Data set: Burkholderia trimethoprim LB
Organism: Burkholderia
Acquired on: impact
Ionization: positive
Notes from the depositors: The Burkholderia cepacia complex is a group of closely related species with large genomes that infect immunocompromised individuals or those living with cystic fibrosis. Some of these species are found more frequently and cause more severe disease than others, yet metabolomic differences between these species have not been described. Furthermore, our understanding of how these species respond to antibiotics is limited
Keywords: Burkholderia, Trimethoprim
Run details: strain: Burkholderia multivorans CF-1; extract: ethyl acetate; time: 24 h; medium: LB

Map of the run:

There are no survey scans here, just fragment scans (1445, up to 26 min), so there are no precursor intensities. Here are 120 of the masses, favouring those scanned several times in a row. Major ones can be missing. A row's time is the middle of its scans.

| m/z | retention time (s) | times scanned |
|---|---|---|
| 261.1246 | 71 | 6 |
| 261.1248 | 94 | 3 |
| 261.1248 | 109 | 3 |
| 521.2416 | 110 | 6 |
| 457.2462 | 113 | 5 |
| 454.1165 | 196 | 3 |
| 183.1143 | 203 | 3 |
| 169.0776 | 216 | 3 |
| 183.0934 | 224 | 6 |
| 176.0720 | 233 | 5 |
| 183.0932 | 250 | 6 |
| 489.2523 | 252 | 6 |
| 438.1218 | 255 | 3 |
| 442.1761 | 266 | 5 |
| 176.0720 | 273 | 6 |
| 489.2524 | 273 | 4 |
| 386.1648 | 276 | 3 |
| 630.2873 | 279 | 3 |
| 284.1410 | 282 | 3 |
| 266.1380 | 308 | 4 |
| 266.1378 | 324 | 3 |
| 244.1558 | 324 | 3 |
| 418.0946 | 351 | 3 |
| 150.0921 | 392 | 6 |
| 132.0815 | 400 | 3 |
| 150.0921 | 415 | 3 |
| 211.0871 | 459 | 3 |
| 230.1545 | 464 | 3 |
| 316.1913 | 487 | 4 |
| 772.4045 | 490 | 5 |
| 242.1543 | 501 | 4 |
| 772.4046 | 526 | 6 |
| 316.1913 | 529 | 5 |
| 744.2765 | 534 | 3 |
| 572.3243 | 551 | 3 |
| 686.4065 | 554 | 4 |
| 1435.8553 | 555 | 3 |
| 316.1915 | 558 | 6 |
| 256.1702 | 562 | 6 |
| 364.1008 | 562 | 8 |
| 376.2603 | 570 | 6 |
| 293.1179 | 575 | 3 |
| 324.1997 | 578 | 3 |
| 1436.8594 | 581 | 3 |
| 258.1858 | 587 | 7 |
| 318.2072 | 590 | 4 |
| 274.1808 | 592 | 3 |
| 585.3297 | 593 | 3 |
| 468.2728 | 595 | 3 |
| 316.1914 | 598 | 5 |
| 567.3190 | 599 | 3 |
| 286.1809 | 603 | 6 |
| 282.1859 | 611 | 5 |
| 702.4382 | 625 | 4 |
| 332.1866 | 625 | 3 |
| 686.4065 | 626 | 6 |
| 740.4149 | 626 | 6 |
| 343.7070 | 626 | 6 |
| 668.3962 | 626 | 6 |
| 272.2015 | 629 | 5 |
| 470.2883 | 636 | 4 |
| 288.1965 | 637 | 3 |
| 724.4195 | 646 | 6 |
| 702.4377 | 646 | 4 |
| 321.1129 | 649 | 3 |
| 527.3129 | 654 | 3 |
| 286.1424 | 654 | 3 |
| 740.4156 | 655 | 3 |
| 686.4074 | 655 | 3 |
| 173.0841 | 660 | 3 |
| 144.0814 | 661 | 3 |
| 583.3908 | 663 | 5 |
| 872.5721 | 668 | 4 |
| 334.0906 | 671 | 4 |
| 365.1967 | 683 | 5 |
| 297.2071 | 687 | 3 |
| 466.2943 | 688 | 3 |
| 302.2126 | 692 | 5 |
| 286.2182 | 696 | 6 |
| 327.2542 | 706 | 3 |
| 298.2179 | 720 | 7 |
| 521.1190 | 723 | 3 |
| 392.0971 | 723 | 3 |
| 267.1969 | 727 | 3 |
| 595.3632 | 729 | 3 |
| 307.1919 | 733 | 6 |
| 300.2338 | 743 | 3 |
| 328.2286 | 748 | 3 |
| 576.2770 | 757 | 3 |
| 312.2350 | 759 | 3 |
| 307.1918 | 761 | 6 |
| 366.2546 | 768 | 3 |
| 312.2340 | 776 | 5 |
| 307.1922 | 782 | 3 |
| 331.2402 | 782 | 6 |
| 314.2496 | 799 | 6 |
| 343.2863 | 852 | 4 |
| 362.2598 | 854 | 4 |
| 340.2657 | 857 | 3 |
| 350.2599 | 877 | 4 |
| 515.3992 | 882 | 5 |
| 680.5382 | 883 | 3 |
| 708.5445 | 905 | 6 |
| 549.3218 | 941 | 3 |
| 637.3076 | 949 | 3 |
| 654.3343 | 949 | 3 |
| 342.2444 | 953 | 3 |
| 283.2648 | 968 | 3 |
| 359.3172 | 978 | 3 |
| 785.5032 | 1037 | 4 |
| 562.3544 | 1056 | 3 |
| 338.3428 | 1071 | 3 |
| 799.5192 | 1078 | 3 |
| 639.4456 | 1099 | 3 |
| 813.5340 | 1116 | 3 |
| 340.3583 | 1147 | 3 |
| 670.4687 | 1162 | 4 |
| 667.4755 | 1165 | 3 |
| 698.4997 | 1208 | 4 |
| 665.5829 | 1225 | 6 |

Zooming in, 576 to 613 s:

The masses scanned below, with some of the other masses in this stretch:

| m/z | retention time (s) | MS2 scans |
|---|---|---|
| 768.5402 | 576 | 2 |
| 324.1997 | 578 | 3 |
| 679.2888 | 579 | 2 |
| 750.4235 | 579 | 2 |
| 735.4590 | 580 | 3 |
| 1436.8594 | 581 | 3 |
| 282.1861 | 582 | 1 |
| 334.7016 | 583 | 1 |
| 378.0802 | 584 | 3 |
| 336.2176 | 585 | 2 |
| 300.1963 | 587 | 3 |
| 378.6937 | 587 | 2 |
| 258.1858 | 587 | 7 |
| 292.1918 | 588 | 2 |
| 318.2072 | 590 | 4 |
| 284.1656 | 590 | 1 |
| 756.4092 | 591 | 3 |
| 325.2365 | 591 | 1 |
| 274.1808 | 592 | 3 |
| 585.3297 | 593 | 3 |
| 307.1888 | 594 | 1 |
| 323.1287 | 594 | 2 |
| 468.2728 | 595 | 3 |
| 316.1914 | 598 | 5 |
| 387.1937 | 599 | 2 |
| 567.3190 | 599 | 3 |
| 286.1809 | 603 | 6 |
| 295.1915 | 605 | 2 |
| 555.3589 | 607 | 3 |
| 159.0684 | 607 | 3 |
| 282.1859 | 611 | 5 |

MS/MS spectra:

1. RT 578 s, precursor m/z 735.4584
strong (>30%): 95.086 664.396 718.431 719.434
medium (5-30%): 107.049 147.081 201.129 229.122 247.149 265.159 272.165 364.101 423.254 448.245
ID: Neutral losses: NH3 to 718.431. Formula candidates: C38H63N4O10+, score 0.34; C41H64N2NaO8+, score 0.08; C43H63N2O8+, score 0.08. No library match.

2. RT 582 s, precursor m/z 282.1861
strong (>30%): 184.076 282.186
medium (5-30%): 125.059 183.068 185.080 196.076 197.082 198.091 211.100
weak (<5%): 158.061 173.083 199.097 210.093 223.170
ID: Precursor ion composition C19H24NO+; no structure assigned.
Peaks:
  158.061 C10H8NO+
  184.076 C12H10NO+
  196.076 C13H10NO+
  198.091 C13H12NO+
  210.093 C14H12NO+
  282.186 precursor

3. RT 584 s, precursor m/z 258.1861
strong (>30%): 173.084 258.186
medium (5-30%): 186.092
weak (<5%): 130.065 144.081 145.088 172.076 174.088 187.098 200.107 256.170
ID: Level 2: HMHQ | C17H23NO | [M+H]+ | c1cccc2nc(CCCCCCC)c(C)c(O)c12.
Peaks:
  130.065 C9H8N+
  144.081 C10H10N+
  172.076 C11H10NO+ from *Cc1nc2ccccc2c(O)c1C
  186.092 C12H12NO+ from *CCc1nc2ccccc2c(O)c1C
  200.107 C13H14NO+ from *CCCc1nc2ccccc2c(O)c1C
  258.186 precursor

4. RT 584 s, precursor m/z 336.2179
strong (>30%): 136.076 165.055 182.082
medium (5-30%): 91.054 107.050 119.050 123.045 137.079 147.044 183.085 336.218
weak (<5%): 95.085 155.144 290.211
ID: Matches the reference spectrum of C10:0 N-Acyl Tyrosine. Formula C19H29NO4, ion [M+H]+, structure CCCCCCCCCC(=O)NC(Cc1ccc(O)cc1)C(=O)O.
Peaks:
  91.054 C7H7+ benzyl/tropylium
  95.085 C7H11+
  119.050 C8H7O+
  123.045 C7H7O2+
  136.076 C8H10NO+ tyrosine immonium
  147.044 C9H7O2+
  155.144 C10H19O+ from *C(=O)CCCCCCCCC
  165.055 C9H9O3+ from *C(Cc1ccc(O)cc1)C(=O)O
  182.082 C9H12NO3+ from *NC(Cc1ccc(O)cc1)C(=O)O
  290.211 C18H28NO2+
  336.218 precursor

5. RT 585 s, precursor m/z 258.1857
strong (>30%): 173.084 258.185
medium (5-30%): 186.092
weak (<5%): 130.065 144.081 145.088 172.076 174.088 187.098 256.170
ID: HMHQ, C17H23NO, [M+H]+, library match (level 2). SMILES CCCCCCCc1nc2ccccc2c(O)c1C.
Peaks:
  130.065 C9H8N+
  144.081 C10H10N+
  172.076 C11H10NO+ from *Cc1nc2ccccc2c(O)c1C
  186.092 C12H12NO+ from *CCc1nc2ccccc2c(O)c1C
  258.185 precursor

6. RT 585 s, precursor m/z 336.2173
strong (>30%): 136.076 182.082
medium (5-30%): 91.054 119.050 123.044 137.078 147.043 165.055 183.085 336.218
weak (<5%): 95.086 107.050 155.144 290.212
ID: C19H29NO4, seen as [M+H]+. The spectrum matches C10:0 N-Acyl Tyrosine, CCCCCCCCCC(=O)NC(Cc1ccc(O)cc1)C(=O)O (MSI level 2). Regioisomers cannot be ruled out by MS2.
Peaks:
  91.054 C7H7+ benzyl/tropylium
  95.086 C7H11+
  119.050 C8H7O+
  123.044 C7H7O2+
  136.076 C8H10NO+ tyrosine immonium
  147.043 C9H7O2+
  155.144 C10H19O+ from *C(=O)CCCCCCCCC
  165.055 C9H9O3+ from *C(Cc1ccc(O)cc1)C(=O)O
  182.082 C9H12NO3+ from *NC(Cc1ccc(O)cc1)C(=O)O
  290.212 C18H28NO2+
  336.218 precursor

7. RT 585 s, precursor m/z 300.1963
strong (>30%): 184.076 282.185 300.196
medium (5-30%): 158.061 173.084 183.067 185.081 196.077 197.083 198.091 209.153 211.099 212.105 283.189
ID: Level 4: C19H26NO2+.
Peaks:
  158.061 C10H8NO+
  184.076 C12H10NO+
  198.091 C13H12NO+
  209.153 C13H21O2+
  282.185 C19H24NO+
  300.196 precursor

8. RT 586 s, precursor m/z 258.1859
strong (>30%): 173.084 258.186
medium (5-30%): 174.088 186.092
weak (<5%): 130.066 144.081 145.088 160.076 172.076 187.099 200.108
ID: [M+H]+, C17H23NO, C(CCCCCC)c1nc2ccccc2c(O)c1C, HMHQ [level 2].
Peaks:
  130.066 C9H8N+
  144.081 C10H10N+
  160.076 C10H10NO+ from *c1nc2ccccc2c(O)c1C
  172.076 C11H10NO+ from *Cc1nc2ccccc2c(O)c1C
  186.092 C12H12NO+ from *CCc1nc2ccccc2c(O)c1C
  200.108 C13H14NO+ from *CCCc1nc2ccccc2c(O)c1C
  258.186 precursor

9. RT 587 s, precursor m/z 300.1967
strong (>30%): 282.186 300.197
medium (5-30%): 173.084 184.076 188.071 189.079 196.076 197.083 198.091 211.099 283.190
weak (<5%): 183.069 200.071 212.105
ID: Composition C19H26NO2+; not identified further. Class: Quinolines and derivatives.
Peaks:
  184.076 C12H10NO+
  188.071 C11H10NO2+
  198.091 C13H12NO+
  200.071 C12H10NO2+
  282.186 C19H24NO+
  300.197 precursor

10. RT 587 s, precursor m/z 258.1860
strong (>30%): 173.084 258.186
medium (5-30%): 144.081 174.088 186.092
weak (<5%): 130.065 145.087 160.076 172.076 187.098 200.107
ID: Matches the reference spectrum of HMHQ. Formula C17H23NO, ion [M+H]+, structure CCCCCCCc1nc2ccccc2c(O)c1C.
Peaks:
  130.065 C9H8N+
  144.081 C10H10N+
  160.076 C10H10NO+ from *c1nc2ccccc2c(O)c1C
  172.076 C11H10NO+ from *Cc1nc2ccccc2c(O)c1C
  186.092 C12H12NO+ from *CCc1nc2ccccc2c(O)c1C
  200.107 C13H14NO+ from *CCCc1nc2ccccc2c(O)c1C
  258.186 precursor

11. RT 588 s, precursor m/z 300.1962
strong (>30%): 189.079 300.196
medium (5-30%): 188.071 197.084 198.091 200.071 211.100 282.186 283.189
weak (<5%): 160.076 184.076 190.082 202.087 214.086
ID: Composition C19H26NO2+; not identified further.
Peaks:
  160.076 C10H10NO+
  184.076 C12H10NO+
  188.071 C11H10NO2+
  198.091 C13H12NO+
  200.071 C12H10NO2+
  202.087 C12H12NO2+
  214.086 C13H12NO2+
  282.186 C19H24NO+
  300.196 precursor

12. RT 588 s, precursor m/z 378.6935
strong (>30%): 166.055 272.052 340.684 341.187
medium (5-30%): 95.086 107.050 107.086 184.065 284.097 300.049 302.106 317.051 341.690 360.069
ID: Small ions: 95.086 C7H11+. No confident formula. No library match.

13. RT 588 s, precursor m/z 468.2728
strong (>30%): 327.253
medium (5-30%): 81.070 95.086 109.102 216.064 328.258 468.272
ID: Composition C21H43NO8P+; not identified further.
Peaks:
  81.070 C6H9+
  95.086 C7H11+
  109.102 C8H13+
  216.064 C5H15NO6P+
  327.253 C19H35O4+
  468.272 precursor

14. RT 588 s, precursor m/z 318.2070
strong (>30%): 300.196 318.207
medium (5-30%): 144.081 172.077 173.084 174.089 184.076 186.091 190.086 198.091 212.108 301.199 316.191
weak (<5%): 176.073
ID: Precursor ion composition C19H28NO3+; no structure assigned.
Peaks:
  144.081 C10H10N+
  172.077 C11H10NO+
  176.073 C10H10NO2+
  186.091 C12H12NO+
  190.086 C11H12NO2+
  300.196 C19H26NO2+
  318.207 precursor

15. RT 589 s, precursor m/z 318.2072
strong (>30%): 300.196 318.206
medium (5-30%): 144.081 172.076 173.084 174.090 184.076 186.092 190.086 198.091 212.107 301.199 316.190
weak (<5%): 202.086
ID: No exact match. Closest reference: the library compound, CCCCCCC=CCc1c(C)c(O)c2ccccc2[n+]1[O-] ([M+H]+ 300.1958), shifted by +18.0106 (+H2O). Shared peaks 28, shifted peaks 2. That gives C19H28NO3+. Treat the relationship as a lead only.
Peaks:
  144.081 C10H10N+
  172.076 C11H10NO+
  186.092 C12H12NO+
  190.086 C11H12NO2+
  202.086 C12H12NO2+
  300.196 C19H26NO2+
  318.206 precursor

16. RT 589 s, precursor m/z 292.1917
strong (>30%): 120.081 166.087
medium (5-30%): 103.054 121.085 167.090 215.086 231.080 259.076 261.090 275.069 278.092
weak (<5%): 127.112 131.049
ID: [M+H]+ of C17H25NO3. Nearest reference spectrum Phe-C8:0, CCCCCCCC(=O)NC(Cc1ccccc1)C(=O)O; the fit is partial, so an isomer is as likely.
Peaks:
  103.054 C8H7+
  120.081 C8H10N+
  127.112 C8H15O+
  131.049 C9H7O+
  166.087 C9H12NO2+

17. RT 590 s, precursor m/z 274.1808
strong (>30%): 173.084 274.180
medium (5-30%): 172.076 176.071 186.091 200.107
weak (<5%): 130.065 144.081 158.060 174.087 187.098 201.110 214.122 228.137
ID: Likely formula C17H23NO2 ([M+H]+, ion C17H24NO2+).
Peaks:
  130.065 C9H8N+
  144.081 C10H10N+
  158.060 C10H8NO+
  172.076 C11H10NO+
  176.071 C10H10NO2+
  186.091 C12H12NO+
  200.107 C13H14NO+
  274.180 precursor
Ranked candidates for C17H23NO2 [M+H]+:
  CCCCCCCc1c(C)c(O)c2ccccc2[n+]1[O-] (in silico) 0.13
  3-heptyl-1-hydroxy-2-methylquinolin-4-one, CCCCCCCc1c(C)n(O)c2ccccc2c1=O 0.07
  2-n-octyl-4-hydroxyquinoline N-oxide, CCCCCCCCc1cc(O)c2ccccc2[n+]1[O-] 0.06
  not listed 0.74

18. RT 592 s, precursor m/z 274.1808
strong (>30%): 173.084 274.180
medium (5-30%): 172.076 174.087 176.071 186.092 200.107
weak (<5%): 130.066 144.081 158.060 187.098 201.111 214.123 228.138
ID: Likely formula C17H23NO2 ([M+H]+, ion C17H24NO2+).
Peaks:
  130.066 C9H8N+
  144.081 C10H10N+
  158.060 C10H8NO+
  172.076 C11H10NO+
  176.071 C10H10NO2+
  186.092 C12H12NO+
  200.107 C13H14NO+
  228.138 C15H18NO+
  274.180 precursor
Ranked candidates for C17H23NO2 [M+H]+:
  CCCCCCCc1c(C)c(O)c2ccccc2[n+]1[O-] (in silico) 0.13
  3-heptyl-1-hydroxy-2-methylquinolin-4-one, CCCCCCCc1c(C)n(O)c2ccccc2c1=O 0.07
  2-n-octyl-4-hydroxyquinoline N-oxide, CCCCCCCCc1cc(O)c2ccccc2[n+]1[O-] 0.06
  not listed 0.74

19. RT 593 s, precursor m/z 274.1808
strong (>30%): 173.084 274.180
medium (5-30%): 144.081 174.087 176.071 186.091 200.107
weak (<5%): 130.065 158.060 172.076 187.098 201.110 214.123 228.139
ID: Likely formula C17H23NO2 ([M+H]+, ion C17H24NO2+).
Peaks:
  130.065 C9H8N+
  144.081 C10H10N+
  158.060 C10H8NO+
  172.076 C11H10NO+
  176.071 C10H10NO2+
  186.091 C12H12NO+
  200.107 C13H14NO+
  228.139 C15H18NO+
  274.180 precursor
Ranked candidates for C17H23NO2 [M+H]+:
  CCCCCCCc1c(C)c(O)c2ccccc2[n+]1[O-] (in silico) 0.13
  3-heptyl-1-hydroxy-2-methylquinolin-4-one, CCCCCCCc1c(C)n(O)c2ccccc2c1=O 0.07
  2-n-octyl-4-hydroxyquinoline N-oxide, CCCCCCCCc1cc(O)c2ccccc2[n+]1[O-] 0.06
  not listed 0.74

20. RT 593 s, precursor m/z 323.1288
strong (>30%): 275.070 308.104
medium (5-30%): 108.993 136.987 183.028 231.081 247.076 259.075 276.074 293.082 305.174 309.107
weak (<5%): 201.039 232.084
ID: Likely formula C20H18O4 ([M+H]+, ion C20H19O4+). Class: Benzene and substituted derivatives.
Peaks:
  231.081 C17H11O+
  247.076 C17H11O2+
  259.075 C18H11O2+
  275.070 C18H11O3+
  293.082 C18H13O4+
Ranked candidates for C20H18O4 [M+H]+:
  4''-Deoxyterphenyllin, COc1cc(-c2ccccc2)c(OC)c(O)c1-c1ccc(O)cc1 0.09
  2,5-dimethoxy-3,6-diphenylbenzene-1,4-diol, COc1c(O)c(-c2ccccc2)c(OC)c(O)c1-c1ccccc1 0.09
  4,6-dimethoxy-2,5-diphenylbenzene-1,3-diol, COc1c(O)c(-c2ccccc2)c(O)c(OC)c1-c1ccccc1 0.07
  3-(4-hydroxyphenyl)-2,5-dimethoxy-6-phenylphenol, COc1cc(-c2ccc(O)cc2)c(OC)c(O)c1-c1ccccc1 0.06
  not listed 0.69

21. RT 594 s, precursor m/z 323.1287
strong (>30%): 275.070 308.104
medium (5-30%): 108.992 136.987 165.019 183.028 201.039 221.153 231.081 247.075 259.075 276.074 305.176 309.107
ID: Likely formula C20H18O4 ([M+H]+, ion C20H19O4+).
Peaks:
  165.019 C8H5O4+
  231.081 C17H11O+
  247.075 C17H11O2+
  259.075 C18H11O2+
  275.070 C18H11O3+
Ranked candidates for C20H18O4 [M+H]+:
  4''-Deoxyterphenyllin, COc1cc(-c2ccccc2)c(OC)c(O)c1-c1ccc(O)cc1 0.09
  2,5-dimethoxy-3,6-diphenylbenzene-1,4-diol, COc1c(O)c(-c2ccccc2)c(OC)c(O)c1-c1ccccc1 0.09
  4,6-dimethoxy-2,5-diphenylbenzene-1,3-diol, COc1c(O)c(-c2ccccc2)c(O)c(OC)c1-c1ccccc1 0.07
  3-(4-hydroxyphenyl)-2,5-dimethoxy-6-phenylphenol, COc1cc(-c2ccc(O)cc2)c(OC)c(O)c1-c1ccccc1 0.06
  not listed 0.69

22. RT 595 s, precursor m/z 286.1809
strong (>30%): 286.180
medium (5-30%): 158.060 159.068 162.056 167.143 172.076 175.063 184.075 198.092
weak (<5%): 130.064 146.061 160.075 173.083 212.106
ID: C18H23NO2, [M+H]+: CCCCCC=CCc1c(C)c(O)c2ccccc2[n+]1[O-] or an isomer (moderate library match).
Peaks:
  130.064 C9H8N+
  146.061 C9H8NO+
  158.060 C10H8NO+
  160.075 C10H10NO+
  162.056 C9H8NO2+
  172.076 C11H10NO+
  184.075 C12H10NO+
  198.092 C13H12NO+
  212.106 C14H14NO+
  286.180 precursor

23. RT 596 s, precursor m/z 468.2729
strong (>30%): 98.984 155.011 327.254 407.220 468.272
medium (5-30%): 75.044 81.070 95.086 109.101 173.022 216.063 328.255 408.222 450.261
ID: Probably PE 16:0, C21H42NO8P, as [M+H]+.
Peaks:
  75.044 C3H7O2+
  81.070 C6H9+
  95.086 C7H11+
  98.984 H4O4P+
  109.101 C8H13+
  155.011 C3H8O5P+
  173.022 C3H10O6P+
  216.063 C5H15NO6P+
  327.254 C19H35O4+
  407.220 C19H36O7P+
  450.261 C21H41NO7P+
  468.272 precursor

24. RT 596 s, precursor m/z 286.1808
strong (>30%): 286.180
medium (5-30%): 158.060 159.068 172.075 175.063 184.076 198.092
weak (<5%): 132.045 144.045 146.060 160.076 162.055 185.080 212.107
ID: [M+H]+ of C18H23NO2; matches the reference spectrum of CCCCCC=CCc1c(C)c(O)c2ccccc2[n+]1[O-].
Peaks:
  132.045 C8H6NO+
  144.045 C9H6NO+
  146.060 C9H8NO+
  158.060 C10H8NO+
  160.076 C10H10NO+
  162.055 C9H8NO2+
  172.075 C11H10NO+
  184.076 C12H10NO+
  198.092 C13H12NO+
  212.107 C14H14NO+
  286.180 precursor

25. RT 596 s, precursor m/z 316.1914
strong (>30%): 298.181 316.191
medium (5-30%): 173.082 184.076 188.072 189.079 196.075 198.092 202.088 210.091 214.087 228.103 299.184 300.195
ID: Likely formula C19H25NO3 ([M+H]+, ion C19H26NO3+).
Peaks:
  184.076 C12H10NO+
  188.072 C11H10NO2+
  198.092 C13H12NO+
  202.088 C12H12NO2+
  214.087 C13H12NO2+
  228.103 C14H14NO2+
  298.181 C19H24NO2+
  316.191 precursor

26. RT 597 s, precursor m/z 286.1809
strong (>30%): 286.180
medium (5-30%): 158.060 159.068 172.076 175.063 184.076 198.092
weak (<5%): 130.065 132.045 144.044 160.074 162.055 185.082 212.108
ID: [M+H]+ of C18H23NO2; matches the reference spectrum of CCCCCC=CCc1c(C)c(O)c2ccccc2[n+]1[O-].
Peaks:
  130.065 C9H8N+
  132.045 C8H6NO+
  144.044 C9H6NO+
  158.060 C10H8NO+
  162.055 C9H8NO2+
  172.076 C11H10NO+
  184.076 C12H10NO+
  198.092 C13H12NO+
  212.108 C14H14NO+
  286.180 precursor

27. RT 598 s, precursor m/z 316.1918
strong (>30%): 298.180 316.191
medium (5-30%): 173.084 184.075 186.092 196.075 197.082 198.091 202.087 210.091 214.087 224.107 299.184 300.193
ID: Likely formula C19H25NO3 ([M+H]+, ion C19H26NO3+).
Peaks:
  184.075 C12H10NO+
  186.092 C12H12NO+
  198.091 C13H12NO+
  202.087 C12H12NO2+
  214.087 C13H12NO2+
  298.180 C19H24NO2+
  316.191 precursor

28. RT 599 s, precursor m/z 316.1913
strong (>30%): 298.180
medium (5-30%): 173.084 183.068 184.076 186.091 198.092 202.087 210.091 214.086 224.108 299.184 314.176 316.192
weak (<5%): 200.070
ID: Likely formula C19H25NO3 ([M+H]+, ion C19H26NO3+).
Peaks:
  184.076 C12H10NO+
  186.091 C12H12NO+
  198.092 C13H12NO+
  200.070 C12H10NO2+
  202.087 C12H12NO2+
  214.086 C13H12NO2+
  298.180 C19H24NO2+
  316.192 precursor

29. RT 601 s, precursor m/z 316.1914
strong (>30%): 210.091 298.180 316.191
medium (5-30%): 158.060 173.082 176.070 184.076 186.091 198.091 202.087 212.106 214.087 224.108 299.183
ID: Likely formula C19H25NO3 ([M+H]+, ion C19H26NO3+).
Peaks:
  158.060 C10H8NO+
  176.070 C10H10NO2+
  184.076 C12H10NO+
  186.091 C12H12NO+
  198.091 C13H12NO+
  202.087 C12H12NO2+
  212.106 C14H14NO+
  214.087 C13H12NO2+
  298.180 C19H24NO2+
  316.191 precursor

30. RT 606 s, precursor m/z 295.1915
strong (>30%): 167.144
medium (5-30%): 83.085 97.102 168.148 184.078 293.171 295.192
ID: Ion formula probably C17H27O4+.
Peaks:
  83.085 C6H11+
  97.102 C7H13+
  167.144 C11H19O+
  295.192 precursor

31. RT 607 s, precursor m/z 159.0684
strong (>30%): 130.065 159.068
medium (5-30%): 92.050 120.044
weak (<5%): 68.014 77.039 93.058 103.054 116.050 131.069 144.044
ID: Small ions: 92.050 C6H6N+. No confident formula. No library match.

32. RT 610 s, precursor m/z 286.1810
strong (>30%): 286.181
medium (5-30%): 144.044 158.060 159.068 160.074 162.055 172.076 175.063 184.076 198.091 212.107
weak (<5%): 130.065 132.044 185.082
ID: C18H23NO2, [M+H]+, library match (level 2). SMILES CCCCCC=CCc1c(C)c(O)c2ccccc2[n+]1[O-].
Peaks:
  130.065 C9H8N+
  132.044 C8H6NO+
  144.044 C9H6NO+
  158.060 C10H8NO+
  162.055 C9H8NO2+
  172.076 C11H10NO+
  184.076 C12H10NO+
  198.091 C13H12NO+
  212.107 C14H14NO+
  286.181 precursor

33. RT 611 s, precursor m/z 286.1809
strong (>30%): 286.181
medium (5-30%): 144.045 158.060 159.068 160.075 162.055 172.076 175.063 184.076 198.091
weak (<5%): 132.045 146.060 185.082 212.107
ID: [M+H]+ of C18H23NO2; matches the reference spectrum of CCCCCC=CCc1c(C)c(O)c2ccccc2[n+]1[O-].
Peaks:
  132.045 C8H6NO+
  144.045 C9H6NO+
  146.060 C9H8NO+
  158.060 C10H8NO+
  160.075 C10H10NO+
  162.055 C9H8NO2+
  172.076 C11H10NO+
  184.076 C12H10NO+
  198.091 C13H12NO+
  212.107 C14H14NO+
  286.181 precursor

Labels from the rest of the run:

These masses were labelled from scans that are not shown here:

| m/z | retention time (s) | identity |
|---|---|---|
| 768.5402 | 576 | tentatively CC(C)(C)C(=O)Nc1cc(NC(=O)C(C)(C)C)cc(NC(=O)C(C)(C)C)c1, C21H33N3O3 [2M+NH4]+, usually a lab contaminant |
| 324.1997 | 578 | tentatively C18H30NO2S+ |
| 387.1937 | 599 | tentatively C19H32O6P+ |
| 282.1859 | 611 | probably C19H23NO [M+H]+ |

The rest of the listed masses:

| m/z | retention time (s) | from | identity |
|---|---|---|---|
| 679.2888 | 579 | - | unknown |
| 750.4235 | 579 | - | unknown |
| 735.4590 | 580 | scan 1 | unknown |
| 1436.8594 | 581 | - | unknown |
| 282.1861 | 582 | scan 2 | C19H24NO+ |
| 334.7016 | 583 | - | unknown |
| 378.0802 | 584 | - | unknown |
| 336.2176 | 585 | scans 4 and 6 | putatively C10:0 N-Acyl Tyrosine, C19H29NO4 [M+H]+ |
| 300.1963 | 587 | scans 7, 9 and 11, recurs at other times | C19H26NO2+ (perhaps background, or a peak's tail) |
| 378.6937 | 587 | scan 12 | unknown |
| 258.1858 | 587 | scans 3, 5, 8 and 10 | putatively HMHQ, C17H23NO [M+H]+ |
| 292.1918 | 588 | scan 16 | tentatively Phe-C8:0 or an isomer, C17H25NO3 [M+H]+ |
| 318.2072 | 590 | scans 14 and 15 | C19H28NO3+ |
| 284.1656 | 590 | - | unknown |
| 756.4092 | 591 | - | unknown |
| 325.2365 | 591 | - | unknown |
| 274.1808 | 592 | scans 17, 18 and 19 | probably C17H23NO2 [M+H]+ |
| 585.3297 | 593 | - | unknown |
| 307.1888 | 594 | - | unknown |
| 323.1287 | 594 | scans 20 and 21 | probably C20H18O4 [M+H]+ |
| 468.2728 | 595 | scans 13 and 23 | likely PE 16:0, C21H42NO8P [M+H]+ |
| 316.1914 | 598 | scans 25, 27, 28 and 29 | probably C19H25NO3 [M+H]+ |
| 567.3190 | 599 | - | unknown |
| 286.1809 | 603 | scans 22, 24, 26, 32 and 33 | putatively CCCCCC=CCc1c(C)c(O)c2ccccc2[n+]1[O-], C18H23NO2 [M+H]+ |
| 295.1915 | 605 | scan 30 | tentatively C17H27O4+ |
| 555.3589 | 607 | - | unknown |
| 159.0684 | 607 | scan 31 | unknown |